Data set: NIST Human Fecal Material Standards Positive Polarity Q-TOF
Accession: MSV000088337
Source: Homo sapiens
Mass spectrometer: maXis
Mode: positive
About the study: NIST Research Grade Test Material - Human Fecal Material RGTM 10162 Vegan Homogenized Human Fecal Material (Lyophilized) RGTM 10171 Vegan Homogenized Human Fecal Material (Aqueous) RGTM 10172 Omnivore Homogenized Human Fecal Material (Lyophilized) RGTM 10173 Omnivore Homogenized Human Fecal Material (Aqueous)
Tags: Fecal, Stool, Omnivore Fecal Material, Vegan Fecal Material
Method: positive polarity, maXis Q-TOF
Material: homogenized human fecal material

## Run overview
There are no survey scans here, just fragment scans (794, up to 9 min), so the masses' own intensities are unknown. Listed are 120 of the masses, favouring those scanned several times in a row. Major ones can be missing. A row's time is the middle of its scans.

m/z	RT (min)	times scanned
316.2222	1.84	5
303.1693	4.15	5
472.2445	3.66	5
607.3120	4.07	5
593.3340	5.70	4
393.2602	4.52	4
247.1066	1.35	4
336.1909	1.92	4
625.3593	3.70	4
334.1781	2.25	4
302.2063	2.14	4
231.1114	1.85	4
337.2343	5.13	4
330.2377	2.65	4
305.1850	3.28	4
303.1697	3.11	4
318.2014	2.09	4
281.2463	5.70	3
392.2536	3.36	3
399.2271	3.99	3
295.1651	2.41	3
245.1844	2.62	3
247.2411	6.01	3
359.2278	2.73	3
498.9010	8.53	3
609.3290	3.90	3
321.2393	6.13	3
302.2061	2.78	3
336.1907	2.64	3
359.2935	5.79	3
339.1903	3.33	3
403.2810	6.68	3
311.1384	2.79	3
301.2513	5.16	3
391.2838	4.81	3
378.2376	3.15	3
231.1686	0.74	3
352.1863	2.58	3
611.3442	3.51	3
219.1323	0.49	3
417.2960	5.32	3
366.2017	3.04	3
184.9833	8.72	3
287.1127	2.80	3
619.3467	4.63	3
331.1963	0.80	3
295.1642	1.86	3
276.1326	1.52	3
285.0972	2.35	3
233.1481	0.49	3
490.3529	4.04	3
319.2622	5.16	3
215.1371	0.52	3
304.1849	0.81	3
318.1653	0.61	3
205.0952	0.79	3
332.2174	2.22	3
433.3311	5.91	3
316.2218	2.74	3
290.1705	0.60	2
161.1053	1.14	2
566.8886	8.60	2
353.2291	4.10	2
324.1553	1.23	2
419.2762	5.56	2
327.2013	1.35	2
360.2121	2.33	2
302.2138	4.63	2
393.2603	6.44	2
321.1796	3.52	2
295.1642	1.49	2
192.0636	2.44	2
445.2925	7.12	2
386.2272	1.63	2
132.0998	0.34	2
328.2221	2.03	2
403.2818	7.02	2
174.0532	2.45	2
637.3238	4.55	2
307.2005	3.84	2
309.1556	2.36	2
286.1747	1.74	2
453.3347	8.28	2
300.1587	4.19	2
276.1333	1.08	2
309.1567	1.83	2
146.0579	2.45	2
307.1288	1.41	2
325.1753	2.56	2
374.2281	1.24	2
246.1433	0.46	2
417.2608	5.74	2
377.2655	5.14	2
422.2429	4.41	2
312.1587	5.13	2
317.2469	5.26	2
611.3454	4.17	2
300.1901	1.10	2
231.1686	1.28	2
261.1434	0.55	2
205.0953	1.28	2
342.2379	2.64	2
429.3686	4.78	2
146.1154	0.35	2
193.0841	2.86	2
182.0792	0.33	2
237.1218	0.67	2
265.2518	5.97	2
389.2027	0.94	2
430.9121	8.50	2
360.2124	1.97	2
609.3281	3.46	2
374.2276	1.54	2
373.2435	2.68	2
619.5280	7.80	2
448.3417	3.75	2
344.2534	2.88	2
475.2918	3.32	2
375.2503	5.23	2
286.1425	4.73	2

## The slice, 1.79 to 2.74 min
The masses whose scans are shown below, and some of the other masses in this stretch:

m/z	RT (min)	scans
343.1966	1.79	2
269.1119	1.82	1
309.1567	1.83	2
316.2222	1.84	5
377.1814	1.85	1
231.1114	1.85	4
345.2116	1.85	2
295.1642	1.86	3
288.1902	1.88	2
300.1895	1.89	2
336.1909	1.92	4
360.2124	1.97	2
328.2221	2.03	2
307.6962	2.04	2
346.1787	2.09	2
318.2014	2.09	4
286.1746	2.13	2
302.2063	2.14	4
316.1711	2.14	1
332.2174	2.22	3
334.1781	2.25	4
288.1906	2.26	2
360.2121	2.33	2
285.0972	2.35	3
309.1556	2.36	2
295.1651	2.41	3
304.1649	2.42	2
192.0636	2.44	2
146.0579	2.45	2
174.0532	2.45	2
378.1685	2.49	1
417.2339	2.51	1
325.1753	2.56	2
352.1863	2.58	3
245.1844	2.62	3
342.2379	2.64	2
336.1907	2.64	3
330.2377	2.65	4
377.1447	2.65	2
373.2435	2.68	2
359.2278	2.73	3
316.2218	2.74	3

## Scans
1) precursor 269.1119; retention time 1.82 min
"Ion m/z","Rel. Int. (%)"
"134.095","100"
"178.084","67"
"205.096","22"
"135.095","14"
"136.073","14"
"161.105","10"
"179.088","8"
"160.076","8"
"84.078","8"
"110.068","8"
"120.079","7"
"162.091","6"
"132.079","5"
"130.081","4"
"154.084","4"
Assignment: Likely formula C12H16N2O5 ([M+H]+, ion C12H17N2O5+). Confidence 0.89.
Chance of each structure for C12H16N2O5 [M+H]+:
- NC(CCCCn1c(C=O)ccc1C(=O)O)C(=O)O (in silico): 19%
- none of these: 81%
Peak formulas, by exact mass:
- 84.078 C5H10N+
- 132.079 C9H10N+
- 134.095 C9H12N+
- 136.073 C8H10NO+
- 154.084 C8H12NO2+
- 161.105 C10H13N2+
- 162.091 C10H12NO+
- 178.084 C10H12NO2+
- 205.096 C11H13N2O2+

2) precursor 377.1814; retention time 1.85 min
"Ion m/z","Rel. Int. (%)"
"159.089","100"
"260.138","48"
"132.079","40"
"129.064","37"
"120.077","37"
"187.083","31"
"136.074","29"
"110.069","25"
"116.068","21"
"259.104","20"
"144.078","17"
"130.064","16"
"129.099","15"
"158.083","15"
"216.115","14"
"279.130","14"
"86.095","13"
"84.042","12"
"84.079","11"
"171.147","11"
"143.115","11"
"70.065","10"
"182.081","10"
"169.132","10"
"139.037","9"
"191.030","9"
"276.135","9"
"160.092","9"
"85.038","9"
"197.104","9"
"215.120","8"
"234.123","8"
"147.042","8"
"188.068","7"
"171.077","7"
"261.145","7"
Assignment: [M+H]+ of C18H24N4O5; a weak lead is CC(NC(=O)C(Cc1c[nH]c2ccccc12)NC(=O)C(N)C(C)O)C(=O)O or something close to it. Confidence 0.52.
Chance of each structure for C18H24N4O5 [M+H]+:
- CC(NC(=O)C(Cc1c[nH]c2ccccc12)NC(=O)C(N)C(C)O)C(=O)O: 41%
- none of these: 59%
Peak formulas, by exact mass:
- 70.065 C4H8N+
- 84.079 C5H10N+
- 85.038 C3H5N2O+
- 86.095 C5H12N+
- 110.069 C5H8N3+
- 116.068 C5H10NO2+
- 129.064 C5H9N2O2+
- 129.099 C6H13N2O+
- 130.064 C9H8N+
- 132.079 C9H10N+
- 136.074 C8H10NO+
- 139.037 C7H7O3+
- 143.115 C7H15N2O+
- 144.078 C10H10N+
- 147.042 C9H7O2+
- 159.089 C10H11N2+
- 169.132 C9H17N2O+
- 171.147 C9H19N2O+
- 182.081 C9H12NO3+
- 187.083 C11H11N2O+
- 188.068 C11H10NO2+
- 197.104 C13H13N2+
- 259.104 C14H15N2O3+
- 260.138 C14H18N3O2+
- 261.145 C16H21O3+
- 279.130 C14H19N2O4+

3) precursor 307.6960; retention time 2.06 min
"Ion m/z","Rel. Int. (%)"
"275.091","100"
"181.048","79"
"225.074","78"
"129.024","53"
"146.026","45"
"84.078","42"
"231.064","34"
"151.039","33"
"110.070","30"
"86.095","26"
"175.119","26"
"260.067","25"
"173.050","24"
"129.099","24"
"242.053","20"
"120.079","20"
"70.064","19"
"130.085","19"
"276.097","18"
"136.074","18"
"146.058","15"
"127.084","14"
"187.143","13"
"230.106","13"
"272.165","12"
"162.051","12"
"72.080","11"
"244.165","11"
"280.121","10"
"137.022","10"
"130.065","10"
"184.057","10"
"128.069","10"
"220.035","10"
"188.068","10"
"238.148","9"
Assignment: Low-mass fragments fit 86.095 C5H12N+, 84.078 C5H10N+, 72.080 C4H10N+, 70.064 C4H8N+. Commonly read as 86.095 (leucine or isoleucine immonium), 84.078 (lysine or pipecolate immonium), 70.064 (proline immonium), though other structures fit. No formula scored well. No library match.

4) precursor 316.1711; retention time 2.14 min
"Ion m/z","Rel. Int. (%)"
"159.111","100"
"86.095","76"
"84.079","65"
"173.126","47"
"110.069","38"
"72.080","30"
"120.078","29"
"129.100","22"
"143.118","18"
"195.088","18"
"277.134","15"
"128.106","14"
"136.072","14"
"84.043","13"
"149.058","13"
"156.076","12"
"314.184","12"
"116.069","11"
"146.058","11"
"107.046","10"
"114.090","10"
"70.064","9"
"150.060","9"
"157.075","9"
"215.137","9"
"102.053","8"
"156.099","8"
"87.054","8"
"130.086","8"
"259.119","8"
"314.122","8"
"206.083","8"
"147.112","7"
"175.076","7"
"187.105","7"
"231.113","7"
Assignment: Low-mass fragments fit 116.069 C5H10NO2+, 102.053 C4H8NO2+, 87.054 C3H7N2O+, 86.095 C5H12N+, 84.079 C5H10N+, 72.080 C4H10N+, 70.064 C4H8N+. Commonly read as 86.095 (leucine or isoleucine immonium), 84.079 (lysine or pipecolate immonium), though other structures fit. No formula scored well. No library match.

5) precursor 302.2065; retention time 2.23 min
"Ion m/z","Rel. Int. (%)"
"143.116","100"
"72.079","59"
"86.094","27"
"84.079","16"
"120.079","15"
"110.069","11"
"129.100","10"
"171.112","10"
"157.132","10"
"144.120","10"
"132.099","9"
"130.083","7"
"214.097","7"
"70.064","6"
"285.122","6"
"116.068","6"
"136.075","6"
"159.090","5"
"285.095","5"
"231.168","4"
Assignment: Likely formula C14H27N3O4 ([M+H]+, ion C14H28N3O4+). Confidence 0.95.
Chance of each structure for C14H27N3O4 [M+H]+:
- Ala-Val-Ile, CCC(C)C(NC(=O)C(NC(=O)C(C)N)C(C)C)C(=O)O: 17%
- Ala-Val-Leu, CC(C)CC(NC(=O)C(NC(=O)C(C)N)C(C)C)C(=O)O: 12%
- none of these: 71%
Peak formulas, by exact mass:
- 70.064 C4H8N+
- 72.079 C4H10N+
- 84.079 C5H10N+
- 86.094 C5H12N+
- 110.069 C5H8N3+
- 116.068 C5H10NO2+
- 129.100 C6H13N2O+
- 130.083 C6H12NO2+
- 132.099 C6H14NO2+
- 136.075 C8H10NO+
- 143.116 C7H15N2O+
- 157.132 C8H17N2O+
- 159.090 C10H11N2+
- 171.112 C8H15N2O2+
- 231.168 C11H23N2O3+

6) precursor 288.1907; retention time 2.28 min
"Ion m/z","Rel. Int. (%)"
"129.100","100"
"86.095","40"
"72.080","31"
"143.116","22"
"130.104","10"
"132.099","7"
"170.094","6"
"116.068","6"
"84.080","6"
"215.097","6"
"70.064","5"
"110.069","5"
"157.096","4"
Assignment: Likely formula C13H25N3O4 ([M+H]+, ion C13H26N3O4+). Confidence 0.96.
Chance of each structure for C13H25N3O4 [M+H]+:
- Gly-Ile-Val, CCC(C)C(NC(=O)CN)C(=O)NC(C(=O)O)C(C)C: 7%
- Gly-Val-Ile, CCC(C)C(NC(=O)C(NC(=O)CN)C(C)C)C(=O)O: 6%
- none of these: 87%
Peak formulas, by exact mass:
- 70.064 C4H8N+
- 72.080 C4H10N+
- 84.080 C5H10N+
- 86.095 C5H12N+
- 110.069 C5H8N3+
- 116.068 C5H10NO2+
- 129.100 C6H13N2O+
- 132.099 C6H14NO2+
- 143.116 C7H15N2O+
- 157.096 C7H13N2O2+
- 170.094 C12H12N+

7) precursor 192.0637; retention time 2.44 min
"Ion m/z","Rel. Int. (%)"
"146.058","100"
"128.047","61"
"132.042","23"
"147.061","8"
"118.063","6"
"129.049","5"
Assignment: Level 2: (2-oxo-2,3-dihydro-1H-indol-3-yl)acetic acid | C10H9NO3 | [M+H]+ | O=C(O)CC1C(O)=Nc2ccccc21 Ambiguous: 2-oxo-1,2,3,4-tetrahydroquinoline-4-carboxylic acid (O=C1CC(C(=O)O)c2ccccc2N1) fits too.
Peak formulas, by exact mass:
- 118.063 C8H8N+
- 128.047 C9H6N+
- 132.042 C8H6NO+
- 146.058 C9H8NO+

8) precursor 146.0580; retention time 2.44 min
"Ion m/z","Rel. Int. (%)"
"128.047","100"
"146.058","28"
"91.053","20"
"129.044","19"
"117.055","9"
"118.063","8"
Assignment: Ion formula C9H8NO+; adduct and structure open. May be an in-source fragment. Confidence 1.00.
Peak formulas, by exact mass:
- 91.053 C7H7+
- 118.063 C8H8N+
- 128.047 C9H6N+
- 146.058 C9H8NO+ (precursor)

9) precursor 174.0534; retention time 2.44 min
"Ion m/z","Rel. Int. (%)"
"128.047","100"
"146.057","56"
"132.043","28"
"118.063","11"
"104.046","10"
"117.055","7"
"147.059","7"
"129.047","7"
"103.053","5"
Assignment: Elutes with scan 7, and together they fit one molecule, C10H9NO3, as [M+H]+ there and [M+H-H2O]+ here. The ion is then C10H8NO2+.
Peak formulas, by exact mass:
- 103.053 C8H7+
- 118.063 C8H8N+
- 128.047 C9H6N+
- 132.043 C8H6NO+
- 146.057 C9H8NO+

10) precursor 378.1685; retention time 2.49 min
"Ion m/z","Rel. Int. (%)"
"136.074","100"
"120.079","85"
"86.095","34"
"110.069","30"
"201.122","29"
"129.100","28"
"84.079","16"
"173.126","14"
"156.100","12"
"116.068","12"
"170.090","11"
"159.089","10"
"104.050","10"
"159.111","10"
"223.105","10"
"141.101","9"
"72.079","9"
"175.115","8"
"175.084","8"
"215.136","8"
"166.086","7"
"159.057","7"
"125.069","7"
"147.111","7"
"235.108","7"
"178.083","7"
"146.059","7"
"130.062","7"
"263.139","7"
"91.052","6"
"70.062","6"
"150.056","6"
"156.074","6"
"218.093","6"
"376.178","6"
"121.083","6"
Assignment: Low-mass fragments fit 116.068 C5H10NO2+, 86.095 C5H12N+, 84.079 C5H10N+, 72.079 C4H10N+. Commonly read as 86.095 (leucine or isoleucine immonium), 84.079 (lysine or pipecolate immonium), though other structures fit. Formula candidates: C15H28N3O6S+, score 0.11. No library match.

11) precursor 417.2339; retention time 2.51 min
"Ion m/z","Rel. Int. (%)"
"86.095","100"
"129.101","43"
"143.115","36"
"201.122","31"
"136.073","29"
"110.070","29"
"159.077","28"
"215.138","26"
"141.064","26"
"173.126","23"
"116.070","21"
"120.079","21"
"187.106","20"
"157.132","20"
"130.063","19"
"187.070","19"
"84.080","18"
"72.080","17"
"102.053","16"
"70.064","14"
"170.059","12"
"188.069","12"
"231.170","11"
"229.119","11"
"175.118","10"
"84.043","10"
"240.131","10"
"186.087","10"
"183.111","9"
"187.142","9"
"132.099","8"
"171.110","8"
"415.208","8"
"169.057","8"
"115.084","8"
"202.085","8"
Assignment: Likely formula C18H32N4O7 ([M+H]+, ion C18H33N4O7+). Confidence 0.83.
Peak formulas, by exact mass:
- 70.064 C4H8N+
- 72.080 C4H10N+
- 84.043 C4H6NO+
- 84.080 C5H10N+
- 86.095 C5H12N+
- 102.053 C4H8NO2+
- 110.070 C5H8N3+
- 115.084 C5H11N2O+
- 116.070 C5H10NO2+
- 129.101 C6H13N2O+
- 130.063 C9H8N+
- 132.099 C6H14NO2+
- 136.073 C8H10NO+
- 141.064 C6H9N2O2+
- 143.115 C7H15N2O+
- 157.132 C8H17N2O+
- 170.059 C11H8NO+
- 171.110 C8H15N2O2+
- 173.126 C8H17N2O2+
- 175.118 C6H15N4O2+
- 183.111 C9H15N2O2+
- 187.070 C7H11N2O4+
- 187.106 C8H15N2O3+
- 187.142 C9H19N2O2+
- 188.069 C11H10NO2+
- 201.122 C9H17N2O3+
- 202.085 C12H12NO2+
- 229.119 C15H17O2+
- 240.131 C11H18N3O3+

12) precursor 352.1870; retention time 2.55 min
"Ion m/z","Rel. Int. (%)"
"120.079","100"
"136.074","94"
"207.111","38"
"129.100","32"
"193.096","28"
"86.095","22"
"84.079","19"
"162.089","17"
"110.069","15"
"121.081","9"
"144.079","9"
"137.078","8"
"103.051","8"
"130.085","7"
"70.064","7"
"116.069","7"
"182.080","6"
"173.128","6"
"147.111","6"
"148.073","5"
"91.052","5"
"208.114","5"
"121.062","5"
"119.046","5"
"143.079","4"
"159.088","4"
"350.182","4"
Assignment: Likely formula C17H25N3O5 ([M+H]+, ion C17H26N3O5+). Confidence 0.97.
Peak formulas, by exact mass:
- 70.064 C4H8N+
- 84.079 C5H10N+
- 86.095 C5H12N+
- 91.052 C7H7+
- 103.051 C3H7N2O2+
- 110.069 C5H8N3+
- 116.069 C5H10NO2+
- 121.062 C8H9O+
- 129.100 C6H13N2O+
- 130.085 C6H12NO2+
- 136.074 C8H10NO+
- 143.079 C6H11N2O2+
- 144.079 C10H10N+
- 147.111 C6H15N2O2+
- 148.073 C9H10NO+
- 159.088 C10H11N2+
- 162.089 C10H12NO+
- 173.128 C8H17N2O2+
- 182.080 C9H12NO3+
- 193.096 C10H13N2O2+
- 207.111 C11H15N2O2+

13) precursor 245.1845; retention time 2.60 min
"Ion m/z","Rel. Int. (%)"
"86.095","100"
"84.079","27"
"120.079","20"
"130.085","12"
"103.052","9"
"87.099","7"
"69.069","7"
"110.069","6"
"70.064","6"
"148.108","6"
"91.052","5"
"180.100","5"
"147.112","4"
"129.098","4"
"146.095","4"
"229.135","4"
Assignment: Likely formula C12H24N2O3 ([M+H]+, ion C12H25N2O3+). Confidence 0.92.
Chance of each structure for C12H24N2O3 [M+H]+:
- H-Leu-Ile-OH, CCC(C)C(NC(=O)C(N)CC(C)C)C(=O)O: 7%
- Isoleucylisoleucine, CCC(C)C(N)C(=O)NC(C(=O)O)C(C)CC: 5%
- Leucylleucine, CC(C)CC(N)C(=O)NC(CC(C)C)C(=O)O: 3%
- none of these: 85%
Peak formulas, by exact mass:
- 69.069 C5H9+
- 70.064 C4H8N+
- 84.079 C5H10N+
- 86.095 C5H12N+
- 91.052 C7H7+
- 103.052 C8H7+
- 130.085 C6H12NO2+
- 146.095 C10H12N+
- 147.112 C6H15N2O2+

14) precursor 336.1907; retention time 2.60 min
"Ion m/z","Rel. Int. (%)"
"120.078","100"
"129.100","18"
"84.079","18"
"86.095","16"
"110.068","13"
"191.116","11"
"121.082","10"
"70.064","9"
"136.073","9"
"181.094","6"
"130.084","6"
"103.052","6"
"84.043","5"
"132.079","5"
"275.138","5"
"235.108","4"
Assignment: Likely formula C17H25N3O4 ([M+H]+, ion C17H26N3O4+). Confidence 0.98.
Peak formulas, by exact mass:
- 70.064 C4H8N+
- 84.043 C4H6NO+
- 84.079 C5H10N+
- 86.095 C5H12N+
- 103.052 C8H7+
- 110.068 C5H8N3+
- 129.100 C6H13N2O+
- 130.084 C6H12NO2+
- 132.079 C9H10N+
- 136.073 C8H10NO+
- 181.094 C9H13N2O2+
- 191.116 C11H15N2O+
- 275.138 C15H19N2O3+

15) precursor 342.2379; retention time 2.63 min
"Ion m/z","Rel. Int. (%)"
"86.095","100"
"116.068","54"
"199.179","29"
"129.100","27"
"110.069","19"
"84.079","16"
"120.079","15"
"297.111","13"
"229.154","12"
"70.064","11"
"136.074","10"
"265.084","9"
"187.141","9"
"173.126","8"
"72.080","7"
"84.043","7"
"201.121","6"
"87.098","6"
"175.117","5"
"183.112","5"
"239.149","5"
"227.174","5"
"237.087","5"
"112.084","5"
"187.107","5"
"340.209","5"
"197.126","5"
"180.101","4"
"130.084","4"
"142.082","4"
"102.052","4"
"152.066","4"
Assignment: Likely formula C17H31N3O4 ([M+H]+, ion C17H32N3O4+). Confidence 0.99.
Peak formulas, by exact mass:
- 70.064 C4H8N+
- 72.080 C4H10N+
- 84.043 C4H6NO+
- 84.079 C5H10N+
- 86.095 C5H12N+
- 102.052 C4H8NO2+
- 110.069 C5H8N3+
- 112.084 C5H10N3+
- 116.068 C5H10NO2+
- 129.100 C6H13N2O+
- 130.084 C6H12NO2+
- 136.074 C8H10NO+
- 152.066 C3H10N3O4+
- 173.126 C8H17N2O2+
- 180.101 C10H14NO2+
- 183.112 C9H15N2O2+
- 187.107 C8H15N2O3+
- 187.141 C9H19N2O2+
- 197.126 C10H17N2O2+
- 199.179 C11H23N2O+
- 201.121 C9H17N2O3+
- 227.174 C12H23N2O2+

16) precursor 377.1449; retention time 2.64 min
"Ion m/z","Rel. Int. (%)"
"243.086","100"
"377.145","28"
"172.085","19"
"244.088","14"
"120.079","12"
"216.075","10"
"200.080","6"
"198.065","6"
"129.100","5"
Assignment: Tentative: Riboflavin (C17H20N4O6, [M+H]+), Cc1cc2nc3c(=O)[nH]c(=O)nc-3n(CC(O)C(O)C(O)CO)c2cc1C, or a close isomer.
Peak formulas, by exact mass:
- 172.085 C10H10N3+
- 198.065 C11H8N3O+
- 200.080 C11H10N3O+
- 377.145 C17H21N4O6+ (precursor)

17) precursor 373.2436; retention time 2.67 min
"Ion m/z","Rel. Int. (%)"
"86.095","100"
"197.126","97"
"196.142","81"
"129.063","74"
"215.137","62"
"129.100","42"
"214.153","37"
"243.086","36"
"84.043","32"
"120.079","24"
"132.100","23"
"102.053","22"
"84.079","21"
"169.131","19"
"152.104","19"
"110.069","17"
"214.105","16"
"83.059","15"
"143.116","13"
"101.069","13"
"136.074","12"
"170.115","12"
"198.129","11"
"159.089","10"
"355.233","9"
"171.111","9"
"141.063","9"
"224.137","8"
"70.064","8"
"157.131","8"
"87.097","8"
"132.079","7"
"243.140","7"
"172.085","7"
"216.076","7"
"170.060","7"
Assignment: Likely formula C17H32N4O5 ([M+H]+, ion C17H33N4O5+). Confidence 0.99.
Peak formulas, by exact mass:
- 70.064 C4H8N+
- 83.059 C4H7N2+
- 84.043 C4H6NO+
- 84.079 C5H10N+
- 86.095 C5H12N+
- 101.069 C4H9N2O+
- 102.053 C4H8NO2+
- 110.069 C5H8N3+
- 129.063 C5H9N2O2+
- 129.100 C6H13N2O+
- 132.079 C9H10N+
- 132.100 C6H14NO2+
- 136.074 C8H10NO+
- 141.063 C6H9N2O2+
- 143.116 C7H15N2O+
- 152.104 C9H14NO+
- 157.131 C8H17N2O+
- 159.089 C10H11N2+
- 169.131 C9H17N2O+
- 170.060 C11H8NO+
- 170.115 C9H16NO2+
- 171.111 C8H15N2O2+
- 172.085 C10H10N3+
- 196.142 C10H18N3O+
- 197.126 C10H17N2O2+
- 214.105 C10H16NO4+
- 214.153 C10H20N3O2+
- 215.137 C10H19N2O3+
- 224.137 C11H18N3O2+
- 243.140 C10H19N4O3+
- 355.233 C17H31N4O4+

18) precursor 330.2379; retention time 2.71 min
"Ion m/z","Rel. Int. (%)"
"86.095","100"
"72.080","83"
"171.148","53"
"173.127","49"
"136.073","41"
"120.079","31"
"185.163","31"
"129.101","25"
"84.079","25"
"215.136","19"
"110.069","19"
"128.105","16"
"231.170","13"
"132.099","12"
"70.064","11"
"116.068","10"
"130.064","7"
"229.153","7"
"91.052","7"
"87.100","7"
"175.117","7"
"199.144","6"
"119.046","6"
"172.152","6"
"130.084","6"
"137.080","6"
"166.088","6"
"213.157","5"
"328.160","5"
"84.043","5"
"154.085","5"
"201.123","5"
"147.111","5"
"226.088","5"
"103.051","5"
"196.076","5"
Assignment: Likely formula C16H31N3O4 ([M+H]+, ion C16H32N3O4+). Confidence 0.96.
Peak formulas, by exact mass:
- 70.064 C4H8N+
- 72.080 C4H10N+
- 84.043 C4H6NO+
- 84.079 C5H10N+
- 86.095 C5H12N+
- 91.052 C7H7+
- 110.069 C5H8N3+
- 116.068 C5H10NO2+
- 128.105 C7H14NO+
- 129.101 C6H13N2O+
- 130.064 C9H8N+
- 130.084 C6H12NO2+
- 132.099 C6H14NO2+
- 136.073 C8H10NO+
- 147.111 C6H15N2O2+
- 154.085 C8H12NO2+
- 171.148 C9H19N2O+
- 173.127 C8H17N2O2+
- 185.163 C10H21N2O+
- 213.157 C11H21N2O2+
- 215.136 C10H19N2O3+
- 229.153 C11H21N2O3+

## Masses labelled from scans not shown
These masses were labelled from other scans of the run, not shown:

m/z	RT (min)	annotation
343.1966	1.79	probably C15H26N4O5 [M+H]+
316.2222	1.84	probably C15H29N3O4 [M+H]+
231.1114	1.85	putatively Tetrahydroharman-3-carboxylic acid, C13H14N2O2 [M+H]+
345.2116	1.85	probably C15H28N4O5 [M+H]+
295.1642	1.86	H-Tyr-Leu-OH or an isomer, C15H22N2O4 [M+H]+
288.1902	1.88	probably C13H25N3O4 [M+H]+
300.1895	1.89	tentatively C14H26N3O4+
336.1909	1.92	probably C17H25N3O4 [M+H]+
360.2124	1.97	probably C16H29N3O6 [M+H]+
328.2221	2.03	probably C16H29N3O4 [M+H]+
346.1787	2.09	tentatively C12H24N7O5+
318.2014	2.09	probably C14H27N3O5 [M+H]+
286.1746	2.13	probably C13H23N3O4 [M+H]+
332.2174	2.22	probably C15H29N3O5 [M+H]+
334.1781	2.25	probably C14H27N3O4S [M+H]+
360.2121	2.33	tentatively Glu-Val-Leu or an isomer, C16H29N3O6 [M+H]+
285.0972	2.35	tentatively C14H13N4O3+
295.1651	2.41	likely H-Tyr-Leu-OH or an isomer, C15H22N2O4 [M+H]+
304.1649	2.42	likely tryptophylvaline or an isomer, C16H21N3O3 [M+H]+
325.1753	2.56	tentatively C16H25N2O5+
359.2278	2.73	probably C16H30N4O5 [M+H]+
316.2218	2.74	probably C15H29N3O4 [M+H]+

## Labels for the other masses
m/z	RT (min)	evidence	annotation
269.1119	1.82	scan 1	probably C12H16N2O5 [M+H]+
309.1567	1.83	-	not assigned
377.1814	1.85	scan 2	tentatively CC(NC(=O)C(Cc1c[nH]c2ccccc12)NC(=O)C(N)C(C)O)C(=O)O or an isomer, C18H24N4O5 [M+H]+
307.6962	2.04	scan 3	not assigned
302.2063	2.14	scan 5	probably C14H27N3O4 [M+H]+
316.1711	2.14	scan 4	not assigned
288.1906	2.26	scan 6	probably C13H25N3O4 [M+H]+
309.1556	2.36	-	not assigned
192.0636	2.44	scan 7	putatively (2-oxo-2,3-dihydro-1H-indol-3-yl)acetic acid or an isomer, C10H9NO3 [M+H]+
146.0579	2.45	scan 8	C9H8NO+
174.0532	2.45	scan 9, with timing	probably [M+H-H2O]+ of the molecule that gives 192.0636 (putatively (2-oxo-2,3-dihydro-1H-indol-3-yl)acetic acid or an isomer)
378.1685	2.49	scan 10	not assigned
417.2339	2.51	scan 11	probably C18H32N4O7 [M+H]+
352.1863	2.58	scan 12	probably C17H25N3O5 [M+H]+
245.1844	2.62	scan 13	probably C12H24N2O3 [M+H]+
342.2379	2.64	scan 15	probably C17H31N3O4 [M+H]+
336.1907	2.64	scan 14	probably C17H25N3O4 [M+H]+
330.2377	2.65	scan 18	probably C16H31N3O4 [M+H]+
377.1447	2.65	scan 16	tentatively Riboflavin or an isomer, C17H20N4O6 [M+H]+
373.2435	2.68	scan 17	probably C17H32N4O5 [M+H]+

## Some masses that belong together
- At 2.44 min, 2 masses probably come from one molecule, putatively (2-oxo-2,3-dihydro-1H-indol-3-yl)acetic acid or an isomer (C10H9NO3): 192.0636 [M+H]+ and 174.0532 [M+H-H2O]+.